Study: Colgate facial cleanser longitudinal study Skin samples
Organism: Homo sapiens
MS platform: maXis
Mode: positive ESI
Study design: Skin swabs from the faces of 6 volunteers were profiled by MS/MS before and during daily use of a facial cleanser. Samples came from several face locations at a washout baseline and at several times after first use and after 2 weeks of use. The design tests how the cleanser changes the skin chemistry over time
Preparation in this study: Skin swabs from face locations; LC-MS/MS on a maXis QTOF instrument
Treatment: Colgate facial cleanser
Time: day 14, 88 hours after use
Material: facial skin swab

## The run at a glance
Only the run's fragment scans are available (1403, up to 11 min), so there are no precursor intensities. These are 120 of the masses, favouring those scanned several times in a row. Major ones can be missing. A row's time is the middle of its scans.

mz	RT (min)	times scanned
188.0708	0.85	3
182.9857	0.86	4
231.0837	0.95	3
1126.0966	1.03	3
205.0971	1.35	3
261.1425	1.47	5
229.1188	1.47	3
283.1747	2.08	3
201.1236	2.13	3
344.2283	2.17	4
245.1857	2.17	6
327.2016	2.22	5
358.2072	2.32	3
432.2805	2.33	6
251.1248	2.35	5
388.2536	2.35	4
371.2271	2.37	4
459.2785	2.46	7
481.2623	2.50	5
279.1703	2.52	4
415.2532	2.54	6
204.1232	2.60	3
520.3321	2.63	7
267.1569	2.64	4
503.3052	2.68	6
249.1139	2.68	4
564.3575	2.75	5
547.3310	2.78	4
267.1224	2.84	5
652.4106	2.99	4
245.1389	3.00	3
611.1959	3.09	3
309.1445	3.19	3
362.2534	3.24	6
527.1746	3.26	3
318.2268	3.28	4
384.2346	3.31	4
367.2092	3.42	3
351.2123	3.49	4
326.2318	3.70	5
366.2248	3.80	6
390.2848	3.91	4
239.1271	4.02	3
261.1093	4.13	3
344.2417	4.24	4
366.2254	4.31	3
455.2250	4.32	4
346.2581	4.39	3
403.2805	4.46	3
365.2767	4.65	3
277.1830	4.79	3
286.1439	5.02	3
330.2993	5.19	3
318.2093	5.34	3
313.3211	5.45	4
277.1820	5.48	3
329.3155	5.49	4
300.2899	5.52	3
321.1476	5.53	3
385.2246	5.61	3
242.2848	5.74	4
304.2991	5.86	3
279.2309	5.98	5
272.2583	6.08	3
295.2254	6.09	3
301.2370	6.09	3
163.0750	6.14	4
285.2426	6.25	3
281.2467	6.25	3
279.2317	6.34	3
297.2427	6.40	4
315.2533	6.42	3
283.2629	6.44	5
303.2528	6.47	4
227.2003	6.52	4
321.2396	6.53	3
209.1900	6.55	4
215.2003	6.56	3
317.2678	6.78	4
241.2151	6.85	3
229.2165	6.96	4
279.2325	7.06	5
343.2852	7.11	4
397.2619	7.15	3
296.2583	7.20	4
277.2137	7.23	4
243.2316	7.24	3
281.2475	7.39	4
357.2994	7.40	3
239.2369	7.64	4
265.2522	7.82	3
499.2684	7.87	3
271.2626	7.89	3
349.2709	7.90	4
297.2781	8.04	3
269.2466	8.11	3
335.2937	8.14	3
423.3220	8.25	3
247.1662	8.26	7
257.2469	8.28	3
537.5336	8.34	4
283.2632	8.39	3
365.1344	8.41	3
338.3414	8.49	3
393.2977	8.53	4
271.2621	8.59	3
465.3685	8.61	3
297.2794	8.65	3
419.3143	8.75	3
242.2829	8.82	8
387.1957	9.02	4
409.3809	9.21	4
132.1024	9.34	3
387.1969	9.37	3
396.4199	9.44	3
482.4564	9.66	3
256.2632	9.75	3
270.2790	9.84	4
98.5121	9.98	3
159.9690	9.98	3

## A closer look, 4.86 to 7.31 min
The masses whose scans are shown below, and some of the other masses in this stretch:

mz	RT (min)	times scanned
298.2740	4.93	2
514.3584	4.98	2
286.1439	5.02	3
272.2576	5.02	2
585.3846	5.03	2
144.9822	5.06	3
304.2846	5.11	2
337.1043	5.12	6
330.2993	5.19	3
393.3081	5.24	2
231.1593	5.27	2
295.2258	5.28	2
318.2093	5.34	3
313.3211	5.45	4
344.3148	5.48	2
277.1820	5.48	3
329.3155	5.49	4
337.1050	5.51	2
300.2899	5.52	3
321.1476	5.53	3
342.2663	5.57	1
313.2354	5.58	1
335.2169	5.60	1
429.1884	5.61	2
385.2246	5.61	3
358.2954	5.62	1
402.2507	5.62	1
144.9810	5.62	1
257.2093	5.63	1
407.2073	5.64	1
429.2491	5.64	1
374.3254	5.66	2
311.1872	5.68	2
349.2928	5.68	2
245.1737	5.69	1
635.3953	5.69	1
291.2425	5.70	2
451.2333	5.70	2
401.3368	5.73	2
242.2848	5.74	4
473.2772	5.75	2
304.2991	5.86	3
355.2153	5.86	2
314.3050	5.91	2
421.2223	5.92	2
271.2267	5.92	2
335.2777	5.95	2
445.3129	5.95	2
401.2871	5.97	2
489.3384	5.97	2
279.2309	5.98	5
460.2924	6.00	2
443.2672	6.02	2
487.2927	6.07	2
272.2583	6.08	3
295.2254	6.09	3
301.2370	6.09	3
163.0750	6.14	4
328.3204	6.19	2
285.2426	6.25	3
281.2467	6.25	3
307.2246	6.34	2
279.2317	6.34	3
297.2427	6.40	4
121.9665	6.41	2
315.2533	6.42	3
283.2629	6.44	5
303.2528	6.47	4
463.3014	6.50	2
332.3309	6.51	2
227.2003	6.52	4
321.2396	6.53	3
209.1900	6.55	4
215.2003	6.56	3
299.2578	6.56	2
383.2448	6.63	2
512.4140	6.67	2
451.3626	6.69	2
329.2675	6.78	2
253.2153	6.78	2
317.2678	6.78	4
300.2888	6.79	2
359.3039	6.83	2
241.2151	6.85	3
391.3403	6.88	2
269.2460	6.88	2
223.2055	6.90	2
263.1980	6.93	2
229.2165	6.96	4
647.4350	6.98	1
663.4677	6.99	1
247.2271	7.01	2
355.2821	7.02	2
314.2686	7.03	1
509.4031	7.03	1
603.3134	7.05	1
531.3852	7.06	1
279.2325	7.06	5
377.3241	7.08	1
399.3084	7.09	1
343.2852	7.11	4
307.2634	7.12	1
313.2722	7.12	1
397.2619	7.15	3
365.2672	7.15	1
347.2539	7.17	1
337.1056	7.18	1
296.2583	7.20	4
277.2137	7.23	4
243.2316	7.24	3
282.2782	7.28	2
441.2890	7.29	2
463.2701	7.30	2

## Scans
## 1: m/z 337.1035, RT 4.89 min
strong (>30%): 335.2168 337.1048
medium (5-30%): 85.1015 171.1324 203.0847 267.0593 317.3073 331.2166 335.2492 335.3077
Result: Best ion formula, uncertain: C18H18NaO5+. Another ion of the same compound would help confirm this.

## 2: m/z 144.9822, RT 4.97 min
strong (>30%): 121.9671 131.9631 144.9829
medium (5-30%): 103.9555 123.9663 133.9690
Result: Likely chromium adduct ion: CrC2H7NO3+.

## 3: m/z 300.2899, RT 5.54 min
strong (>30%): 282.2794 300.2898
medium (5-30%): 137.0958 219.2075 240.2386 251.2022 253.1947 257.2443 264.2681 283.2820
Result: Likely formula C18H37NO2 ([M+H]+, ion C18H38NO2+).
Fragment ions: 137.0958 C9H13O+; 264.2681 C18H34N+; 282.2794 C18H36NO+; 300.2898 C18H38NO2+ precursor

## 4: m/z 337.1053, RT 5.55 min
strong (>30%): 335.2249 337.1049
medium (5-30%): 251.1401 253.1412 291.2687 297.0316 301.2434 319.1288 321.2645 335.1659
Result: Best ion formula, uncertain: C18H18NaO5+. Another ion of the same compound would help confirm this.

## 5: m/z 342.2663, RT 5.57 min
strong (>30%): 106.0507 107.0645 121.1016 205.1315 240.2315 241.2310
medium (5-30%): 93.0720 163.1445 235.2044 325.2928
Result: The ion is C19H36NO4+. A better scan would help confirm this.
Fragment ions: 106.0507 C3H8NO3+; 121.1016 C9H13+; 235.2044 C16H27O+; 240.2315 C15H30NO+

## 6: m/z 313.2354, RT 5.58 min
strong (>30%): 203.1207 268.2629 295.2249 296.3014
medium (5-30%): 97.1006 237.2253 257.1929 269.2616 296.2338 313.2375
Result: Best ion formula, uncertain: C18H33O4+.

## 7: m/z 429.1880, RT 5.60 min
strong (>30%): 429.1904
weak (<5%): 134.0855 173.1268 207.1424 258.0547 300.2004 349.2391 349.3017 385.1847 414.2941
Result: Best ion formula, uncertain: C22H30NaO7+. A better scan would help confirm this.

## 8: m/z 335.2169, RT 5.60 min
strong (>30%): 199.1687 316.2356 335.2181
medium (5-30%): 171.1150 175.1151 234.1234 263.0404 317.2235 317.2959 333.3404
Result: Best ion formula, uncertain: C18H32NaO4+. Another ion of the same compound would help confirm this.

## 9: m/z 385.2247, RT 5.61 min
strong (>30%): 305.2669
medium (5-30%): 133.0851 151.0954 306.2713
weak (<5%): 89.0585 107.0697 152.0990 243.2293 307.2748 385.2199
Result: [M+H]+ of C17H36O7S; a weak lead is 2-[2-(2-undecoxyethoxy)ethoxy]ethyl hydrogen sulfate, CCCCCCCCCCCOCCOCCOCCOS(=O)(=O)O or something close to it. Class: Organic sulfuric acids and derivatives.
Fragment ions: 133.0851 C6H13O3+; 151.0954 C6H15O4+; 305.2669 C17H37O4+

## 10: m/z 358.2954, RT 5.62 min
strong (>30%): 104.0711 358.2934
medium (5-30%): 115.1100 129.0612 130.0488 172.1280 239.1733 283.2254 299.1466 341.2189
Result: Best ion formula, uncertain: C20H40NO4+.
Fragment ions: 104.0711 C4H10NO2+; 130.0488 C5H8NO3+; 283.2254 C17H31O3+; 358.2934 C20H40NO4+ precursor

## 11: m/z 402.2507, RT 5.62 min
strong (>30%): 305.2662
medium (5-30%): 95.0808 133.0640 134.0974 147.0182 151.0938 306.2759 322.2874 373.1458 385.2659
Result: Elutes with scan 9, and together they fit one molecule, C17H36O7S, as [M+H]+ there and [M+NH4]+ here. The ion is then C17H40NO7S+.
Fragment ions: 133.0640 C9H9O+; 305.2662 C17H37O4+
Candidates for C17H36O7S [M+NH4]+, with the chance of each: 2-[2-(2-undecoxyethoxy)ethoxy]ethyl hydrogen sulfate, CCCCCCCCCCCOCCOCCOCCOS(=O)(=O)O 0.34; something else 0.66

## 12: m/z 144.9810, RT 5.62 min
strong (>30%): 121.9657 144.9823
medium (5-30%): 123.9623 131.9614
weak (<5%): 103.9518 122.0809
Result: Likely inorganic or metal-containing ion.

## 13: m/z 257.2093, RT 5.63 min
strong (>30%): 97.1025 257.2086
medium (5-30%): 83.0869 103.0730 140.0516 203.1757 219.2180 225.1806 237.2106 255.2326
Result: The ion is C15H29O3+. A better scan would help confirm this.

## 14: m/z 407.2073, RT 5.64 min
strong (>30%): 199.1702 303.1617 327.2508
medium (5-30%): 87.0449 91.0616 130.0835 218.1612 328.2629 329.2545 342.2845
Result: Appears at about the same time as scan 9, and the two masses fit one molecule, C17H36O7S, as [M+H]+ there and [M+Na]+ here. So this ion is probably C17H36NaO7S+.
Fragment ions: 87.0449 C4H7O2+; 199.1702 C12H23O2+; 327.2508 C17H36NaO4+
Candidates for C17H36O7S [M+Na]+, with the chance of each: 2-[2-(2-undecoxyethoxy)ethoxy]ethyl hydrogen sulfate, CCCCCCCCCCCOCCOCCOCCOS(=O)(=O)O 0.41; CCCCCCC(C)OCC(C)OCC(C)OCC(C)OS(=O)(=O)O 0.03; something else 0.56

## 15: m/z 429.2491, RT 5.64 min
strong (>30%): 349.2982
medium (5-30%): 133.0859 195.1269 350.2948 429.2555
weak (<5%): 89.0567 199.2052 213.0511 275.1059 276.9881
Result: The ion is C19H41O8S+. A better scan would help confirm this.

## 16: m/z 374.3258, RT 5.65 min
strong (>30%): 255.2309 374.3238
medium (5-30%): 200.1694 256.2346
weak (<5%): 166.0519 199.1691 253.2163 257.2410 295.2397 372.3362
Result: Best ion formula, uncertain: C21H44NO4+. A better scan would help confirm this.
Fragment ions: 199.1691 C12H23O2+; 255.2309 C16H31O2+; 374.3238 C21H44NO4+ precursor

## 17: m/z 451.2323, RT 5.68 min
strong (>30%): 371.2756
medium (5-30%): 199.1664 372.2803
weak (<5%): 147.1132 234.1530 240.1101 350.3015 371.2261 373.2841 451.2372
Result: Best ion formula, uncertain: C19H40NaO8S+. Class: Organic sulfuric acids and derivatives.
Fragment ions: 371.2756 C19H40NaO5+; 451.2372 C19H40NaO8S+ precursor
Candidates for C19H40O8S [M+Na]+, with the chance of each: CCCCCCCCCCCOCCOCCOCCOCCOS(=O)(=O)O 0.46; something else 0.54

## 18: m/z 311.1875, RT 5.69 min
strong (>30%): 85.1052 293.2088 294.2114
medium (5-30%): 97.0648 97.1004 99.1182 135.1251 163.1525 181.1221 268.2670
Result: Best ion formula, uncertain: C14H31O5S+. Some main peaks are unassigned, so the spectrum may be mixed.

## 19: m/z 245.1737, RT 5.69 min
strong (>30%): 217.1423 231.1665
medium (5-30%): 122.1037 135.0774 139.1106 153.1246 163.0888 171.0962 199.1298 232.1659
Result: The ion is C13H25O4+. A better scan would help confirm this. Some main peaks are unassigned, so the spectrum may be mixed.

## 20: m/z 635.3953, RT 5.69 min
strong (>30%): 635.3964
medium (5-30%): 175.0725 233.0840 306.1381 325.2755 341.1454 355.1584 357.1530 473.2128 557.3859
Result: The ion is C30H60NaO12+. Another ion of the same compound would help confirm this.

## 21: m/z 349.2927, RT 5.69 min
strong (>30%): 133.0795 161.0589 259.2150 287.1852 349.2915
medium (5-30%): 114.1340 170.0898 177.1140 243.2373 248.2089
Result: Best ion formula, uncertain: C19H41O5+. A better scan would help confirm this. Some main peaks are unassigned, so the spectrum may be mixed.

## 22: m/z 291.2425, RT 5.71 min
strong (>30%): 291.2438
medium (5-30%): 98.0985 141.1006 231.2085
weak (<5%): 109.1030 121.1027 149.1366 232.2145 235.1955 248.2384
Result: The ion is C18H31N2O+. A better scan would help confirm this.

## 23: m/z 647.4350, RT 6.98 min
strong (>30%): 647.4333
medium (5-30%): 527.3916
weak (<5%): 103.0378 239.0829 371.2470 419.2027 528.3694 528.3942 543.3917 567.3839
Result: The ion is C32H64NaO11+. Another ion of the same compound would help confirm this.

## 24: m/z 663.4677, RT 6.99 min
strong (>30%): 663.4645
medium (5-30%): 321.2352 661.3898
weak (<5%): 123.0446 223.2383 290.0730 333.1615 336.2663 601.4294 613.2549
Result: Best ion formula, uncertain: C33H68NaO11+. Another ion of the same compound would help confirm this.

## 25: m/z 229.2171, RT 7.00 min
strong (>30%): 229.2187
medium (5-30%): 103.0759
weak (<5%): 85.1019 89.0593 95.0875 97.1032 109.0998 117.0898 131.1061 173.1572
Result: Tentative formulas, best first: C14H29O2+ 0.54. If right, neutral C14H28O2, [M+H]+. Assuming C14H29O2+: peaks explained: 131.1061 C7H15O2+, 117.0898 C6H13O2+, 109.0998 C8H13+, 103.0759 C5H11O2+, 85.1019 C6H13+.

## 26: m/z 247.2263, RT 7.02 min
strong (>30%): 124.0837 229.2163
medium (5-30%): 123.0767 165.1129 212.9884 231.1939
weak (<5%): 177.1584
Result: Best ion formula, uncertain: C14H31O3+. A better scan would help confirm this.
Fragment ions: 229.2163 C14H29O2+; 231.1939 C13H27O3+

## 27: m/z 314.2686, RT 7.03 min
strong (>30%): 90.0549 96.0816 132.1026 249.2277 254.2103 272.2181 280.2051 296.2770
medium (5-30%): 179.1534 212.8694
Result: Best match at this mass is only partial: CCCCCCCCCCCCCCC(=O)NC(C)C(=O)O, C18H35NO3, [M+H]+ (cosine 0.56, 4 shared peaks). Tentative formulas, best first: C18H36NO3+ 0.40. By mass alone: 132.1026 C6H14NO2+, 96.0816 C6H10N+, 90.0549 C3H8NO2+.

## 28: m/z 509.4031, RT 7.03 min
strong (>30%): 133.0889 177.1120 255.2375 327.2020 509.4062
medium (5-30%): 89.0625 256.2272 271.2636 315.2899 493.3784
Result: Best ion formula, uncertain: C27H57O8+. A better scan would help confirm this.

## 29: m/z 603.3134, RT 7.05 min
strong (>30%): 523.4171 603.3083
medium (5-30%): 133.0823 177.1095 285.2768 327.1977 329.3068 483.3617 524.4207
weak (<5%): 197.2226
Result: Best ion formula, uncertain: C29H43N6O8+. This spectrum alone may not be enough to confirm it. Some main peaks are unassigned, so the spectrum may be mixed.

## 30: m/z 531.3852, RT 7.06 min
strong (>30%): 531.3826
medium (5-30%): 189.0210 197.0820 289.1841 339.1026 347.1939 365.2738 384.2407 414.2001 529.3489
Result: The ion is C27H56NaO8+. Another ion of the same compound would help confirm this.

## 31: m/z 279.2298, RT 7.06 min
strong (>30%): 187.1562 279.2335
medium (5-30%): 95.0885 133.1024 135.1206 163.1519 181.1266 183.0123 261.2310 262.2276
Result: The ion is C18H31O2+. A better scan would help confirm this. Some main peaks are unassigned, so the spectrum may be mixed.

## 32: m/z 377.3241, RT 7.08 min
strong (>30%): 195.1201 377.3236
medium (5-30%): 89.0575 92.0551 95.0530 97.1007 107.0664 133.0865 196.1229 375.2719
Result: The ion is C21H45O5+. A better scan would help confirm this.

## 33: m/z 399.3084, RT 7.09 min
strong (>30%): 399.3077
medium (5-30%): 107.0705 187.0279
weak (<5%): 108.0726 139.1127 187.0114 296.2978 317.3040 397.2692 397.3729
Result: Likely formula C21H44O5 ([M+Na]+, ion C21H44NaO5+). Another ion of the same compound would help confirm this.
Fragment ions: 107.0705 C4H11O3+; 139.1127 C9H15O+; 317.3040 C19H41O3+; 399.3077 C21H44NaO5+ precursor

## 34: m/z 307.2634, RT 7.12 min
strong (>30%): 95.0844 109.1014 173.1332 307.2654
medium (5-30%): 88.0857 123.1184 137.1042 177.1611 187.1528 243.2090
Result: A weak lead: FA 18:3 ethyl ester, C20H34O2, [M+H]+.

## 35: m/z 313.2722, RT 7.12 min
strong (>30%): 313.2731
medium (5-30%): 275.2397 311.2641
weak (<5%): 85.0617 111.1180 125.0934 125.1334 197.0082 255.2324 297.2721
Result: The ion is C19H37O3+. A better scan would help confirm this.

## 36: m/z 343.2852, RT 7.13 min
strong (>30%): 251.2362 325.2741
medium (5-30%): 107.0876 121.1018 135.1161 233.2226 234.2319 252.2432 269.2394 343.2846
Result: Likely formula C20H38O4 ([M+H]+, ion C20H39O4+). Class: Glycerolipids.
Fragment ions: 121.1018 C9H13+; 135.1161 C10H15+; 251.2362 C17H31O+; 325.2741 C20H37O3+; 343.2846 C20H39O4+ precursor

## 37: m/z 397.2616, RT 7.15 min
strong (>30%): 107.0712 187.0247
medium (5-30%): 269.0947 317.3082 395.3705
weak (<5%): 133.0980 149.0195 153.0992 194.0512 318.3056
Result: Best ion formula, uncertain: C19H41O6S+. A better scan would help confirm this.
Fragment ions: 107.0712 C4H11O3+
Candidates for C19H40O6S [M+H]+, with the chance of each: CCCCCCCCCCCC(CCS(=O)(=O)O)COCCOCCO 0.27; something else 0.73

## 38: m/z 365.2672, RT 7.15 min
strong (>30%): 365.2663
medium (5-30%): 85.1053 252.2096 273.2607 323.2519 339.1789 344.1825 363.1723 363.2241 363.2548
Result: Comes out with scan 36, and the two masses fit one molecule, C20H38O4, as [M+H]+ there and [M+Na]+ here. So this ion is probably C20H38NaO4+.

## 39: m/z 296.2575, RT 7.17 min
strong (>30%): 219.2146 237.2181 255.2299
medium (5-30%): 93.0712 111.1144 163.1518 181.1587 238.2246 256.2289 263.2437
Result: Best ion formula, uncertain: C18H34NO2+. A better scan would help confirm this. Some main peaks are unassigned, so the spectrum may be mixed.

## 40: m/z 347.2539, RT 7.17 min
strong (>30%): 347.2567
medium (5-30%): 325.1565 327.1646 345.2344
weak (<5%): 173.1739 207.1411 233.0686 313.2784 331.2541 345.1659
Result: The ion is C20H36NaO3+. Another ion of the same compound would help confirm this.

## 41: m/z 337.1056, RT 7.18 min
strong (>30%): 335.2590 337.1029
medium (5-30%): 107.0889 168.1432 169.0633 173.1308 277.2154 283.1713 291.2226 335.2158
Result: Best ion formula, uncertain: C18H18NaO5+. Another ion of the same compound would help confirm this.

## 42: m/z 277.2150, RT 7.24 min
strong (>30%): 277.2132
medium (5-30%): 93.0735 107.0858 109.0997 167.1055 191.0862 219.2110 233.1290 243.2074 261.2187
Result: Best ion formula, uncertain: C16H30NaO2+. Another ion of the same compound would help confirm this.

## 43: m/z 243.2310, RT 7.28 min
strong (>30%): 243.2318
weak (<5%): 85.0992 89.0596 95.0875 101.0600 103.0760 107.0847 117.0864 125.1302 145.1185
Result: The ion is C15H31O2+.

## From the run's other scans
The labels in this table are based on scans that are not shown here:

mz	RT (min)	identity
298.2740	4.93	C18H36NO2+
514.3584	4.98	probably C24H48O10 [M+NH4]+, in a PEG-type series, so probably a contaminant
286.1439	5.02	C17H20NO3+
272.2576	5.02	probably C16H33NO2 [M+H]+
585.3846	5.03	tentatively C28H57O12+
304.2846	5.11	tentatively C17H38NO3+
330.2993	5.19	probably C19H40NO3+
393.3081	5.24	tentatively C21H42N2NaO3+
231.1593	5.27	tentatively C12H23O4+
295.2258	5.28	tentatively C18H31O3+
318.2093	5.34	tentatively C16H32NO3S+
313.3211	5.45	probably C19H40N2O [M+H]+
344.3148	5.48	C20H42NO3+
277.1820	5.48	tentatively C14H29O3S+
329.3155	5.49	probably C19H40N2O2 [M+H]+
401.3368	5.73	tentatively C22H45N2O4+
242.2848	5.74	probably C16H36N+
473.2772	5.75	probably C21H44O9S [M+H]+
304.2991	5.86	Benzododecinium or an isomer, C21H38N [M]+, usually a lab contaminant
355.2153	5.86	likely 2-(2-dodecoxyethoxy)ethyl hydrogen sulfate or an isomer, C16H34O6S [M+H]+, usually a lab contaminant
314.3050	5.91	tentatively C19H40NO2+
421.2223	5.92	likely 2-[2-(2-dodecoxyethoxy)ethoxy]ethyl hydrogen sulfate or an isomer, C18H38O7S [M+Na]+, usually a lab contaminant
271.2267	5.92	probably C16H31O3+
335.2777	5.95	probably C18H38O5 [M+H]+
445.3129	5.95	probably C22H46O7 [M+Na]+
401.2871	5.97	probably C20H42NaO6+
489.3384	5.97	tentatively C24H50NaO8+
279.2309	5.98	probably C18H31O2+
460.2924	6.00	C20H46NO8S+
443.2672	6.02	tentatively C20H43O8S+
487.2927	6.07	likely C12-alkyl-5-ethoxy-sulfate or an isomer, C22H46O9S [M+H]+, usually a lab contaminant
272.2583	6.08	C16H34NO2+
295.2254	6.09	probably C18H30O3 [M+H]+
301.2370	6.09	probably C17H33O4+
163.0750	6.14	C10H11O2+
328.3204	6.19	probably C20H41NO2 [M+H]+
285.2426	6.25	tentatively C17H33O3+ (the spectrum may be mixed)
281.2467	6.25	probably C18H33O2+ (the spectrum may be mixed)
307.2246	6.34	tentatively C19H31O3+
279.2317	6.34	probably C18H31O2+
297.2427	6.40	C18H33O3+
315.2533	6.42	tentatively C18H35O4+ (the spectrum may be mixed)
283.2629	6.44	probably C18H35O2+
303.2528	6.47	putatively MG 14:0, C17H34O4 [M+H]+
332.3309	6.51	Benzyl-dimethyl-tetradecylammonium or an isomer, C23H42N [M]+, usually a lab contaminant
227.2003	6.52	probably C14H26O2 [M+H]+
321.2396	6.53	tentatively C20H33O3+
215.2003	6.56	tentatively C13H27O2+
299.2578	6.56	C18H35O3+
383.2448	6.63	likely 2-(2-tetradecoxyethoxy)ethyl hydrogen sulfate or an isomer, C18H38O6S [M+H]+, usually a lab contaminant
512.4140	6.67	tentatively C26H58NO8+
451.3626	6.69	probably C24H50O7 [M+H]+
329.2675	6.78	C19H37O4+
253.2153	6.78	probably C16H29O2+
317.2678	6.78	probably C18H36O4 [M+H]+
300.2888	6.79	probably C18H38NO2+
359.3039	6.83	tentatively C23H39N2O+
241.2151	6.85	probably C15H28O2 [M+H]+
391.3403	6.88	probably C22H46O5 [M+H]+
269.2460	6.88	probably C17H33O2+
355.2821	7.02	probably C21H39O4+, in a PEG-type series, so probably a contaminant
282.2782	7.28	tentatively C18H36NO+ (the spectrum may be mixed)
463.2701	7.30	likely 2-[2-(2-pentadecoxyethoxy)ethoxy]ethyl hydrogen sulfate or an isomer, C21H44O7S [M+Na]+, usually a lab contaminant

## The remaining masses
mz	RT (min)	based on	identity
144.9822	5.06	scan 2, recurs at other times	probably a chromium adduct ion (perhaps background, or a peak's tail)
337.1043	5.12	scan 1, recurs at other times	tentatively C18H18NaO5+ (perhaps background, or a peak's tail)
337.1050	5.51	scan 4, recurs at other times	tentatively C18H18NaO5+ (perhaps background, or a peak's tail)
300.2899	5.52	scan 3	probably C18H37NO2 [M+H]+
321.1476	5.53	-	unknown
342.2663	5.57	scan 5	probably C19H36NO4+
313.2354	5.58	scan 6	tentatively C18H33O4+
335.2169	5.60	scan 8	tentatively C18H32NaO4+
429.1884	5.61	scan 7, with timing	tentatively C22H30NaO7+, though it may just be [M+2Na-H]+ of the molecule that gives 385.2246 (C17H36O7S), usually a lab contaminant
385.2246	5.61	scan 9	tentatively 2-[2-(2-undecoxyethoxy)ethoxy]ethyl hydrogen sulfate or an isomer, C17H36O7S [M+H]+, usually a lab contaminant
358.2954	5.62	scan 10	tentatively C20H40NO4+
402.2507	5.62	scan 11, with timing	probably [M+NH4]+ of the molecule that gives 385.2246 (C17H36O7S), usually a lab contaminant
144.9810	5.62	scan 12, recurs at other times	probably an inorganic or metal-containing ion (perhaps background, or a peak's tail)
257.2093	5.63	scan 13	probably C15H29O3+
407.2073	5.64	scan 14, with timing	probably [M+Na]+ of the molecule that gives 385.2246 (C17H36O7S), usually a lab contaminant
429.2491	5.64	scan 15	probably C19H41O8S+
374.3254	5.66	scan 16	tentatively C21H44NO4+
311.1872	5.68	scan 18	tentatively C14H31O5S+ (the spectrum may be mixed)
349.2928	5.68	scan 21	tentatively C19H41O5+ (the spectrum may be mixed)
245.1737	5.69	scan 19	probably C13H25O4+ (the spectrum may be mixed)
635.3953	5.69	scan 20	probably C30H60NaO12+
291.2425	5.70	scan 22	probably C18H31N2O+
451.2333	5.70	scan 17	tentatively C19H40NaO8S+
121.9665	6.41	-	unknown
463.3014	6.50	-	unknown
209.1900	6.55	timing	probably [M+H-H2O]+ of the molecule that gives 227.2003 (C14H26O2)
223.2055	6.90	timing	probably [M+H-H2O]+ of the molecule that gives 241.2151 (C15H28O2)
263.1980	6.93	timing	probably [M+Na]+ of the molecule that gives 241.2151 (C15H28O2)
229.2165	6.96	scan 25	unknown
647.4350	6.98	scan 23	probably C32H64NaO11+
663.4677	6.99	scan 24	tentatively C33H68NaO11+
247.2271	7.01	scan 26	tentatively C14H31O3+
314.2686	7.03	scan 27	unknown
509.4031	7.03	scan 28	tentatively C27H57O8+
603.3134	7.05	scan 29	tentatively C29H43N6O8+ (the spectrum may be mixed)
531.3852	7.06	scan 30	probably C27H56NaO8+, in a PEG-type series, so probably a contaminant
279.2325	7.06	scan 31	probably C18H31O2+ (the spectrum may be mixed)
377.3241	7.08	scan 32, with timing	probably [M+H]+ of the molecule that gives 399.3084 (C21H44O5), in a PEG-type series, so probably a contaminant
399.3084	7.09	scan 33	probably C21H44O5 [M+Na]+, in a PEG-type series, so probably a contaminant
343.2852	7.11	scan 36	probably C20H38O4 [M+H]+
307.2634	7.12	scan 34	tentatively FA 18:3 ethyl ester, C20H34O2 [M+H]+
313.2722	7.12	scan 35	probably C19H37O3+
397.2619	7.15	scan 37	tentatively C19H41O6S+
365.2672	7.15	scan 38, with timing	probably [M+Na]+ of the molecule that gives 343.2852 (C20H38O4)
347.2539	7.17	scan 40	probably C20H36NaO3+
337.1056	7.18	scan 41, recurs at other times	tentatively C18H18NaO5+ (perhaps background, or a peak's tail)
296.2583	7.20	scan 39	tentatively C18H34NO2+ (the spectrum may be mixed)
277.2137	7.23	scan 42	tentatively C16H30NaO2+
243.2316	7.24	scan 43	probably C15H31O2+
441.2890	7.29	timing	probably [M+H]+ of the molecule that gives 463.2701 (C21H44O7S), usually a lab contaminant

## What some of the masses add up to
- At 5.61 min, 3 masses probably come from one molecule, tentatively 2-[2-(2-undecoxyethoxy)ethoxy]ethyl hydrogen sulfate or an isomer (C17H36O7S), usually a lab contaminant: 385.2246 [M+H]+, 407.2073 [M+Na]+ and 402.2507 [M+NH4]+.
- At 6.52 min, 2 masses probably come from one molecule, C14H26O2: 227.2003 [M+H]+ and 209.1900 [M+H-H2O]+.
- At 6.85 min, 3 masses probably come from one molecule, C15H28O2: 241.2151 [M+H]+, 263.1980 [M+Na]+ and 223.2055 [M+H-H2O]+.
- At 7.09 min, 2 masses probably come from one molecule, C21H44O5, in a PEG-type series, so probably a contaminant: 399.3084 [M+Na]+ and 377.3241 [M+H]+.
- At 7.11 min, 2 masses probably come from one molecule, C20H38O4: 343.2852 [M+H]+ and 365.2672 [M+Na]+.
- At 7.30 min, 2 masses probably come from one molecule, likely 2-[2-(2-pentadecoxyethoxy)ethoxy]ethyl hydrogen sulfate or an isomer (C21H44O7S), usually a lab contaminant: 463.2701 [M+Na]+ and 441.2890 [M+H]+.